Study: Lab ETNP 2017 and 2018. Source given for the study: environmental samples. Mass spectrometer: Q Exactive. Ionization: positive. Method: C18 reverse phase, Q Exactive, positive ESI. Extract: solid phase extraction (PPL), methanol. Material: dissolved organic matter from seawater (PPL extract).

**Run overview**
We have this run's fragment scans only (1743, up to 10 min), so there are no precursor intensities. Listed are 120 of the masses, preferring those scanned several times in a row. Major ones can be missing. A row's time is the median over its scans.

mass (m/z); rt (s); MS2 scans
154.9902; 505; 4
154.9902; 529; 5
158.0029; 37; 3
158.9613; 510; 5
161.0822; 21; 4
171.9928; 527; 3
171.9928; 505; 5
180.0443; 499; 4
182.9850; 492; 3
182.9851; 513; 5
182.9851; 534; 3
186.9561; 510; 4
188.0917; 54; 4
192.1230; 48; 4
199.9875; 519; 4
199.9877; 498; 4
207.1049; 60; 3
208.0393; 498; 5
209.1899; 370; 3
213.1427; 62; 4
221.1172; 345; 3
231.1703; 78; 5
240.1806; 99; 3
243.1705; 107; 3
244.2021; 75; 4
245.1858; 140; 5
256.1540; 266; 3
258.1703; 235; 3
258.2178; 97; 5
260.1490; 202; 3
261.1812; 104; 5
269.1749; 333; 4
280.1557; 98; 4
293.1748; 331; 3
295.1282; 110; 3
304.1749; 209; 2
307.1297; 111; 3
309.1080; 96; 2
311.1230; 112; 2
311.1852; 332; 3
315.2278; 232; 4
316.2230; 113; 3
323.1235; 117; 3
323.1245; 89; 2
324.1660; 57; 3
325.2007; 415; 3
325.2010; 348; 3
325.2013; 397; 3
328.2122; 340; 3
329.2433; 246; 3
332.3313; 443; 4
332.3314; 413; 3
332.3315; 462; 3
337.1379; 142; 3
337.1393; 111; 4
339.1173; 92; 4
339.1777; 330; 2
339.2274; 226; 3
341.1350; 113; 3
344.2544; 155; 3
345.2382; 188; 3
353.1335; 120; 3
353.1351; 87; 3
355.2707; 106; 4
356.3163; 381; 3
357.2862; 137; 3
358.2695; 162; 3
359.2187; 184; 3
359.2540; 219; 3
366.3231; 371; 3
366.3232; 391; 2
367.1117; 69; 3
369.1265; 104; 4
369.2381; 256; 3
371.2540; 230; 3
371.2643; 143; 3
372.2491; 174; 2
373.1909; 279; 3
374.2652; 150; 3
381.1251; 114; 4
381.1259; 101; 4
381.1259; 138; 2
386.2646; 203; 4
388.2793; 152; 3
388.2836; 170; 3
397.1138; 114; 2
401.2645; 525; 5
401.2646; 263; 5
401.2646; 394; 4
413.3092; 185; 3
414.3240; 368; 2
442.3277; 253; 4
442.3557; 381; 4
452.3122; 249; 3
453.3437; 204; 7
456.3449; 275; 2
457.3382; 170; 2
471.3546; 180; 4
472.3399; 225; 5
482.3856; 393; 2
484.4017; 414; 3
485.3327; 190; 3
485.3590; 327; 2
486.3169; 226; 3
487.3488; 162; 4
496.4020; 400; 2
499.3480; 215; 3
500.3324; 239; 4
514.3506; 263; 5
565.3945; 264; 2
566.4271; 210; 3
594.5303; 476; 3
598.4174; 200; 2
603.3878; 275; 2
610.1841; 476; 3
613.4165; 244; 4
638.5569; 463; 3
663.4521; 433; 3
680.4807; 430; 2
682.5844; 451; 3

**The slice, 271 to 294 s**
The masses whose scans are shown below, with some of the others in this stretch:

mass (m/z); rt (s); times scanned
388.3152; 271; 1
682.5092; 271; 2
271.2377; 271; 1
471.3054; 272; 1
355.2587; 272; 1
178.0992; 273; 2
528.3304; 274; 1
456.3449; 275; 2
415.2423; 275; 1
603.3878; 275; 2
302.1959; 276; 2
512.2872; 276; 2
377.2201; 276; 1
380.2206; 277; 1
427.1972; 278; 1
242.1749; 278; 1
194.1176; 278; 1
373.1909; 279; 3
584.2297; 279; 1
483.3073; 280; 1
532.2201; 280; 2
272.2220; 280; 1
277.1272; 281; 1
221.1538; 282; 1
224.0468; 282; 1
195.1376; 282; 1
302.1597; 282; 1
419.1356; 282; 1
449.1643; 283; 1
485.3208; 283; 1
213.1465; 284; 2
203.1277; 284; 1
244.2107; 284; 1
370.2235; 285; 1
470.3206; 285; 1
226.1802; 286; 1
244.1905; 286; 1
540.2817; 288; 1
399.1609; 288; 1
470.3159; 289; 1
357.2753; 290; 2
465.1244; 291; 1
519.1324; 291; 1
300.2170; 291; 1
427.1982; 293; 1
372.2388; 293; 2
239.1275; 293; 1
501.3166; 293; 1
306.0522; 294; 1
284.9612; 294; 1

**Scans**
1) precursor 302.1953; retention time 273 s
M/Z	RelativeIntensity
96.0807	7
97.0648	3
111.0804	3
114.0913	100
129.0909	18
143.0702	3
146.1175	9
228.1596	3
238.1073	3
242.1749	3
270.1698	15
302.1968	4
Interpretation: Ion C15H28NO5+, likely [M+H]+ of C15H27NO5; structure open. (p = 0.99). Likely class: Fatty Acyls.
Assigned peaks: 96.0807: C6H10N+ | 114.0913: C6H12NO+ | 129.0909: C7H13O2+ | 146.1175: C7H16NO2+ | 270.1698: C14H24NO4+ (loss of CH4O) | 302.1968: C15H28NO5+ (precursor)

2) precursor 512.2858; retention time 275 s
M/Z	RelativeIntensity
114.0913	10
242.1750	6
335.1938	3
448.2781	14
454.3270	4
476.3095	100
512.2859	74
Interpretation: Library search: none. No confident formula. Mass differences fit HCl to 476.3095. Fragments with one fitting formula: 114.0913 C6H12NO+.

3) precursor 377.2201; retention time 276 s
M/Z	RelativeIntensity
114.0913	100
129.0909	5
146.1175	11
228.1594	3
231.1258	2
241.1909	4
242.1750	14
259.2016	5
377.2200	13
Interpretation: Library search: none. Candidate ion formulas, none certain: C17H34N2O5P+ 0.18. Fragments with one fitting formula: 146.1175 C7H16NO2+, 129.0909 C7H13O2+, 114.0913 C6H12NO+.

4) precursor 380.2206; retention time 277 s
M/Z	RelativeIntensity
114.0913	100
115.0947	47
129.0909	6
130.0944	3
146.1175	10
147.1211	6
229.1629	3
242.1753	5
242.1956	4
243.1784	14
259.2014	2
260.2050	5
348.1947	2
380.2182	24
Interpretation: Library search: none. No confident formula. Fragments with one fitting formula: 146.1175 C7H16NO2+, 129.0909 C7H13O2+, 114.0913 C6H12NO+.

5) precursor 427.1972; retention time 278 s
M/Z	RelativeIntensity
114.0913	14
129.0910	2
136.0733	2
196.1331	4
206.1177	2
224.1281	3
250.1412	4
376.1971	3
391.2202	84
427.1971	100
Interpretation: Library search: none. No confident formula. Mass differences fit HCl to 391.2202. Fragments with one fitting formula: 114.0913 C6H12NO+.

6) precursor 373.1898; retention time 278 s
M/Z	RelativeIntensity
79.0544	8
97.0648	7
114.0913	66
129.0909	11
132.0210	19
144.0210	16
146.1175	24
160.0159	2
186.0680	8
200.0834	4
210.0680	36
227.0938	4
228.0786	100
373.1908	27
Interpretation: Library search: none. No confident formula. Fragments with one fitting formula: 146.1175 C7H16NO2+, 129.0909 C7H13O2+, 114.0913 C6H12NO+, 97.0648 C6H9O+, 79.0544 C6H7+.

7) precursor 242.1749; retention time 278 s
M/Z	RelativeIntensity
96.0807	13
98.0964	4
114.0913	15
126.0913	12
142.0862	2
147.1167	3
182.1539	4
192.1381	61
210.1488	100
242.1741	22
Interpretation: Composition C13H24NO3+; not identified further. (p = 0.99).
Assigned peaks: 96.0807: C6H10N+ | 98.0964: C6H12N+ | 114.0913: C6H12NO+ | 126.0913: C7H12NO+ | 182.1539: C11H20NO+ (loss of C2H4O2) | 192.1381: C12H18NO+ | 210.1488: C12H20NO2+ (loss of CH4O) | 242.1741: C13H24NO3+ (precursor)

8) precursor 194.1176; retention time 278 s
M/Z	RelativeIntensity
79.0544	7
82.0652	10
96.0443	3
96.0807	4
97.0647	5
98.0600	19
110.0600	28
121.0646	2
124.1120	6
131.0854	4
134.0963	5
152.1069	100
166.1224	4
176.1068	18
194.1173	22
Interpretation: Composition C11H16NO2+; not identified further. (p = 1.00).
Assigned peaks: 79.0544: C6H7+ | 82.0652: C5H8N+ | 97.0647: C6H9O+ (loss of C5H7NO) | 98.0600: C5H8NO+ (loss of C6H8O) | 110.0600: C6H8NO+ (loss of C5H8O) | 124.1120: C8H14N+ (loss of C3H2O2) | 134.0963: C9H12N+ (loss of C2H4O2) | 152.1069: C9H14NO+ (loss of C2H2O) | 166.1224: C10H16NO+ (loss of CO) | 176.1068: C11H14NO+ (loss of H2O) | 194.1173: C11H16NO2+ (precursor)

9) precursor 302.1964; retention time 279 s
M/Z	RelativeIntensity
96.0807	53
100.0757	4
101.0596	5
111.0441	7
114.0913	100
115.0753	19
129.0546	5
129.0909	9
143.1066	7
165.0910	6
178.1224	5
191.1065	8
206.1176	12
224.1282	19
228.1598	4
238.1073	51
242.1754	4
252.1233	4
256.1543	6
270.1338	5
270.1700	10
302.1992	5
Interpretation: Ion C15H28NO5+, likely [M+H]+ of C15H27NO5; structure open. (p = 0.81).
Assigned peaks: 96.0807: C6H10N+ | 100.0757: C5H10NO+ | 101.0596: C5H9O2+ | 111.0441: C6H7O2+ | 114.0913: C6H12NO+ | 115.0753: C6H11O2+ | 129.0546: C6H9O3+ | 129.0909: C7H13O2+ | 143.1066: C8H15O2+ | 165.0910: C10H13O2+ | 191.1065: C12H15O2+ | 206.1176: C12H16NO2+ | 224.1282: C12H18NO3+ | 228.1598: C12H22NO3+ (loss of C3H6O2) | 242.1754: C13H24NO3+ (loss of C2H4O2) | 256.1543: C13H22NO4+ (loss of C2H6O) | 270.1700: C14H24NO4+ (loss of CH4O) | 302.1992: C15H28NO5+ (precursor)
Structure candidates for C15H27NO5 [M+H]+, most likely first: 0.10 CC(CCCCCC(=O)NCCCCCC(=O)O)C(=O)O (in silico) | 0.90 not listed

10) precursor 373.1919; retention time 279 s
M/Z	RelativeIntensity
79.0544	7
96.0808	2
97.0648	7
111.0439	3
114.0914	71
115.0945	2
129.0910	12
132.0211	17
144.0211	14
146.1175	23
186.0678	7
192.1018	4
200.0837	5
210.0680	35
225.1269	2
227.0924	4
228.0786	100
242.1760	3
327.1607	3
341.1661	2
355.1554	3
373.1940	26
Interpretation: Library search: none. No confident formula. Fragments with one fitting formula: 146.1175 C7H16NO2+, 129.0910 C7H13O2+, 114.0914 C6H12NO+, 97.0648 C6H9O+, 79.0544 C6H7+.

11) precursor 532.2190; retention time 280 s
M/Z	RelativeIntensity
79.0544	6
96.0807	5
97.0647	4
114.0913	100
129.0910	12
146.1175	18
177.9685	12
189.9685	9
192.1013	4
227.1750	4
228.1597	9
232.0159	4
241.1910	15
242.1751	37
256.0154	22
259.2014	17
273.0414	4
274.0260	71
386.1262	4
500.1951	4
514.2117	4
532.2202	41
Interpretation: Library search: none. No confident formula. Fragments with one fitting formula: 146.1175 C7H16NO2+, 129.0910 C7H13O2+, 114.0913 C6H12NO+, 96.0807 C6H10N+, 79.0544 C6H7+.

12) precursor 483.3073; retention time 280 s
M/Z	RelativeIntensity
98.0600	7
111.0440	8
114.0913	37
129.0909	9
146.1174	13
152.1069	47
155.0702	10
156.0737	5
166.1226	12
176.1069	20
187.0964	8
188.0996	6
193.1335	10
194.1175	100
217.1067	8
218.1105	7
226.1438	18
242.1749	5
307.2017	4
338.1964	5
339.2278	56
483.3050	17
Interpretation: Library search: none. Candidate ion formulas, none certain: C25H43N2O7+ 0.56. If right, neutral C25H42N2O7, [M+H]+. Assuming C25H43N2O7+: peaks explained: 339.2278 C18H31N2O4+, 338.1964 C18H28NO5+, 307.2017 C17H27N2O3+, 242.1749 C13H24NO3+, 226.1438 C12H20NO3+, 217.1067 C10H17O5+, 194.1175 C11H16NO2+, 193.1335 C11H17N2O+, 187.0964 C9H15O4+, 176.1069 C11H14NO+, 166.1226 C10H16NO+, 155.0702 C8H11O3+, 152.1069 C9H14NO+, 146.1174 C7H16NO2+, 129.0909 C7H13O2+, 114.0913 C6H12NO+, 111.0440 C6H7O2+, 98.0600 C5H8NO+.

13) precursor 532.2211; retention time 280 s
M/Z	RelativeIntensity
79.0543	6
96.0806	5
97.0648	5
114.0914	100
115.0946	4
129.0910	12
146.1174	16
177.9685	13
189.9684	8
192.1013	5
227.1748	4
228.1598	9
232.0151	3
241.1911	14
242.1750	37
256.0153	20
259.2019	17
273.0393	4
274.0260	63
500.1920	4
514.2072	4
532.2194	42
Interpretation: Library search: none. No confident formula. Fragments with one fitting formula: 146.1174 C7H16NO2+, 129.0910 C7H13O2+, 114.0914 C6H12NO+, 97.0648 C6H9O+, 96.0806 C6H10N+, 79.0543 C6H7+.

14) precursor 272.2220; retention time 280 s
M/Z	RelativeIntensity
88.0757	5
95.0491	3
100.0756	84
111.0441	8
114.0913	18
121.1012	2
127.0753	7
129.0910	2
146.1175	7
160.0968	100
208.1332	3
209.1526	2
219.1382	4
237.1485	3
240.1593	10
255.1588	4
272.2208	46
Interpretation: Ion C15H30NO3+, likely [M+H]+ of C15H29NO3; structure open. (p = 0.92).
Assigned peaks: 88.0757: C4H10NO+ | 100.0756: C5H10NO+ | 111.0441: C6H7O2+ | 114.0913: C6H12NO+ | 127.0753: C7H11O2+ | 146.1175: C7H16NO2+ | 160.0968: C7H14NO3+ | 272.2208: C15H30NO3+ (precursor)

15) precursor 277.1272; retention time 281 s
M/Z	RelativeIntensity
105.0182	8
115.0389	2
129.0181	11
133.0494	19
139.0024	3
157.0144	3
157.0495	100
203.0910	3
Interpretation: Level 2: Triethyl citrate | C12H20O7 | [M+H]+ | CCOC(=O)CC(O)(CC(=O)OCC)C(=O)OCC.
Assigned peaks: 105.0182: C3H5O4+ | 115.0389: C5H7O3+ | 129.0181: C5H5O4+ | 133.0494: C5H9O4+ | 157.0495: C7H9O4+ | 203.0910: C9H15O5+ (loss of C3H6O2)

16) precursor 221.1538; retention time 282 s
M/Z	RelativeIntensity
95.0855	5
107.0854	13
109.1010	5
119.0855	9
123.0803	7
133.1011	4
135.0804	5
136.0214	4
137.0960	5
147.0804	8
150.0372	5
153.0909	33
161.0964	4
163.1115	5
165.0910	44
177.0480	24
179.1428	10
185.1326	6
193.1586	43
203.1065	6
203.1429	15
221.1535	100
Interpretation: Composition C14H21O2+; not identified further. (p = 1.00).
Assigned peaks: 95.0855: C7H11+ | 107.0854: C8H11+ | 109.1010: C8H13+ | 119.0855: C9H11+ | 123.0803: C8H11O+ (loss of C6H10O) | 133.1011: C10H13+ (loss of C4H8O2) | 135.0804: C9H11O+ (loss of C5H10O) | 137.0960: C9H13O+ (loss of C5H8O) | 147.0804: C10H11O+ (loss of C4H10O) | 153.0909: C9H13O2+ (loss of C5H8) | 161.0964: C11H13O+ (loss of C3H8O) | 163.1115: C11H15O+ (loss of C3H6O) | 165.0910: C10H13O2+ (loss of C4H8) | 179.1428: C12H19O+ (loss of C2H2O) | 185.1326: C14H17+ (loss of 2 H2O) | 193.1586: C13H21O+ (loss of CO) | 203.1429: C14H19O+ (loss of H2O) | 221.1535: C14H21O2+ (precursor)

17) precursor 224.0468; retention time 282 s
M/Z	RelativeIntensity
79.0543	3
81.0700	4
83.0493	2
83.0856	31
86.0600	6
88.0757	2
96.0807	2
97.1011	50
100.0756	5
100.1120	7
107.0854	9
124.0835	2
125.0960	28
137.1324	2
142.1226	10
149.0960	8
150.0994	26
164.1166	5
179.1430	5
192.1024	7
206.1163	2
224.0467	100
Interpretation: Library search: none. No confident formula. Fragments with one fitting formula: 107.0854 C8H11+, 86.0600 C4H8NO+, 81.0700 C6H9+, 79.0543 C6H7+.

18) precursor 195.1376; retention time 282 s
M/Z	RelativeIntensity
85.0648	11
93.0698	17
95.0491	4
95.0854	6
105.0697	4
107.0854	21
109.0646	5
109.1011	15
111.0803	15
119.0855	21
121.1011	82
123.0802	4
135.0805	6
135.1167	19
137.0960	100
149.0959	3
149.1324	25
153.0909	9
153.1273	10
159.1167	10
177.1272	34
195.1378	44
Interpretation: Composition C12H19O2+; not identified further. (p = 1.00).
Assigned peaks: 85.0648: C5H9O+ | 93.0698: C7H9+ | 95.0491: C6H7O+ | 95.0854: C7H11+ | 107.0854: C8H11+ (loss of C4H8O2) | 109.0646: C7H9O+ (loss of C5H10O) | 109.1011: C8H13+ (loss of C4H6O2) | 111.0803: C7H11O+ (loss of C5H8O) | 119.0855: C9H11+ (loss of C3H8O2) | 121.1011: C9H13+ (loss of C3H6O2) | 135.0805: C9H11O+ (loss of C3H8O) | 135.1167: C10H15+ (loss of C2H4O2) | 137.0960: C9H13O+ (loss of C3H6O) | 149.1324: C11H17+ (loss of CH2O2) | 153.0909: C9H13O2+ (loss of C3H6) | 153.1273: C10H17O+ (loss of C2H2O) | 159.1167: C12H15+ (loss of 2 H2O) | 177.1272: C12H17O+ (loss of H2O) | 195.1378: C12H19O2+ (precursor)

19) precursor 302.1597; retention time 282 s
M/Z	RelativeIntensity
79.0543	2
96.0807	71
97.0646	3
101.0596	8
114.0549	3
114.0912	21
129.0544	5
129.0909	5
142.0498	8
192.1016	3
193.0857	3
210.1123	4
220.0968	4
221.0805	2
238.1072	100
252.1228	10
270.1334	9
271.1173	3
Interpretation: Ion C14H24NO6+, likely [M+H]+ of C14H23NO6; structure open. (p = 0.95).
Assigned peaks: 96.0807: C6H10N+ | 101.0596: C5H9O2+ | 114.0912: C6H12NO+ | 129.0544: C6H9O3+ | 129.0909: C7H13O2+ | 142.0498: C6H8NO3+ | 238.1072: C12H16NO4+ | 252.1228: C13H18NO4+ | 270.1334: C13H20NO5+ (loss of CH4O)

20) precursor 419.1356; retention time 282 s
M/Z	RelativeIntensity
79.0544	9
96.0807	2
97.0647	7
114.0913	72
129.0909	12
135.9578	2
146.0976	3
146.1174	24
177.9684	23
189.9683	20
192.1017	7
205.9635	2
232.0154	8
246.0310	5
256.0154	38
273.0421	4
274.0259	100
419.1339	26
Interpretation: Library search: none. No confident formula. Fragments with one fitting formula: 114.0913 C6H12NO+, 97.0647 C6H9O+, 79.0544 C6H7+.

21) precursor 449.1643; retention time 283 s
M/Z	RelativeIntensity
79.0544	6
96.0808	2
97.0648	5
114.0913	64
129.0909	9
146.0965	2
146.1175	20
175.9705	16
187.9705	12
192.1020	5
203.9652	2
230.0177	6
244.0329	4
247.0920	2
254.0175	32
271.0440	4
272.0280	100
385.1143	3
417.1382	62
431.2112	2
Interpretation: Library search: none. No confident formula. Mass differences fit CH4O to 417.1382. Fragments with one fitting formula: 146.1175 C7H16NO2+, 114.0913 C6H12NO+, 79.0544 C6H7+.

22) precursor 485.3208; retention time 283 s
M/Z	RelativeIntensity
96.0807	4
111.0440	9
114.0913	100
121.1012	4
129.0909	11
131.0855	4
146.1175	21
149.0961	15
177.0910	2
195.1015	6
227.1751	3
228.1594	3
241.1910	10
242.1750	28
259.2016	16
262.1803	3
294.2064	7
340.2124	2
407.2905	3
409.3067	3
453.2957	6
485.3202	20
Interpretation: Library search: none. Candidate ion formulas, none certain: C25H45N2O7+ 0.43. Fragments with one fitting formula: 149.0961 C10H13O+, 146.1175 C7H16NO2+, 129.0909 C7H13O2+, 114.0913 C6H12NO+, 111.0440 C6H7O2+.

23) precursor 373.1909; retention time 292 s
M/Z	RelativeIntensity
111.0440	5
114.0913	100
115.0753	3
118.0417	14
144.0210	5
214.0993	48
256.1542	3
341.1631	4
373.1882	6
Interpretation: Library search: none. Candidate ion formulas, none certain: C16H29N4O4S+ 0.09. Fragments with one fitting formula: 114.0913 C6H12NO+.

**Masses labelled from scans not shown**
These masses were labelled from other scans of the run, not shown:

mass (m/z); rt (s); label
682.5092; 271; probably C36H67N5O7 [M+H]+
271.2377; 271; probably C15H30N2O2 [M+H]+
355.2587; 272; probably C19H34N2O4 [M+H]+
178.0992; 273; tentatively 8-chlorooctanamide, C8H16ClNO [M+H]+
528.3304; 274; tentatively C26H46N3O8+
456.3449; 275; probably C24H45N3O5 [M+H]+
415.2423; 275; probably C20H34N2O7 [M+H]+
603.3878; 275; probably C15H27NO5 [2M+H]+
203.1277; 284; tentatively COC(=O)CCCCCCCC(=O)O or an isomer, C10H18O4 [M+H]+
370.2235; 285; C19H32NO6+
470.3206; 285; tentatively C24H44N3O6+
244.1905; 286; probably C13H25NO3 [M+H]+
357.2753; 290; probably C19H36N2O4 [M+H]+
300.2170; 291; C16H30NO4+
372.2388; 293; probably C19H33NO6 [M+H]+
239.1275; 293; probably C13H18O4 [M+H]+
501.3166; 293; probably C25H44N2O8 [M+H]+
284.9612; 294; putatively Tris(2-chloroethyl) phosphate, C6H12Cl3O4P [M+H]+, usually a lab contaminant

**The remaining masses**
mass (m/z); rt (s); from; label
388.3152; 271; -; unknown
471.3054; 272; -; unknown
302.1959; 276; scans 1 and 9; probably C15H27NO5 [M+H]+
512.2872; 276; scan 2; unknown
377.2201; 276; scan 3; unknown
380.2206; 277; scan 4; unknown
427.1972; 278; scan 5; unknown
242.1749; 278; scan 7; C13H24NO3+
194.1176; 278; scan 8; C11H16NO2+
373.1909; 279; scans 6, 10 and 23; unknown
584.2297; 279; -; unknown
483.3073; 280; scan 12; unknown
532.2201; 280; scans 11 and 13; unknown
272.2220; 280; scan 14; probably C15H29NO3 [M+H]+
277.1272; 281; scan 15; putatively Triethyl citrate, C12H20O7 [M+H]+, usually a lab contaminant
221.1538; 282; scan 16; C14H21O2+
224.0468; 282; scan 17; unknown
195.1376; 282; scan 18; C12H19O2+
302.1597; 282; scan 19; probably C14H23NO6 [M+H]+
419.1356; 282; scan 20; unknown
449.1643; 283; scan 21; unknown
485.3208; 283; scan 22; unknown
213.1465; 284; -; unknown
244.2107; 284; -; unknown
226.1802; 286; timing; probably [M+H-H2O]+ of the molecule that gives 244.1905 (C13H25NO3)
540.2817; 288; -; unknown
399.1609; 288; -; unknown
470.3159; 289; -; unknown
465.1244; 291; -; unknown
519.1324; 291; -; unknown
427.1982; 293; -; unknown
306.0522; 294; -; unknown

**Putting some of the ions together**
- At 286 s, 2 masses probably come from one molecule, C13H25NO3: 244.1905 [M+H]+ and 226.1802 [M+H-H2O]+.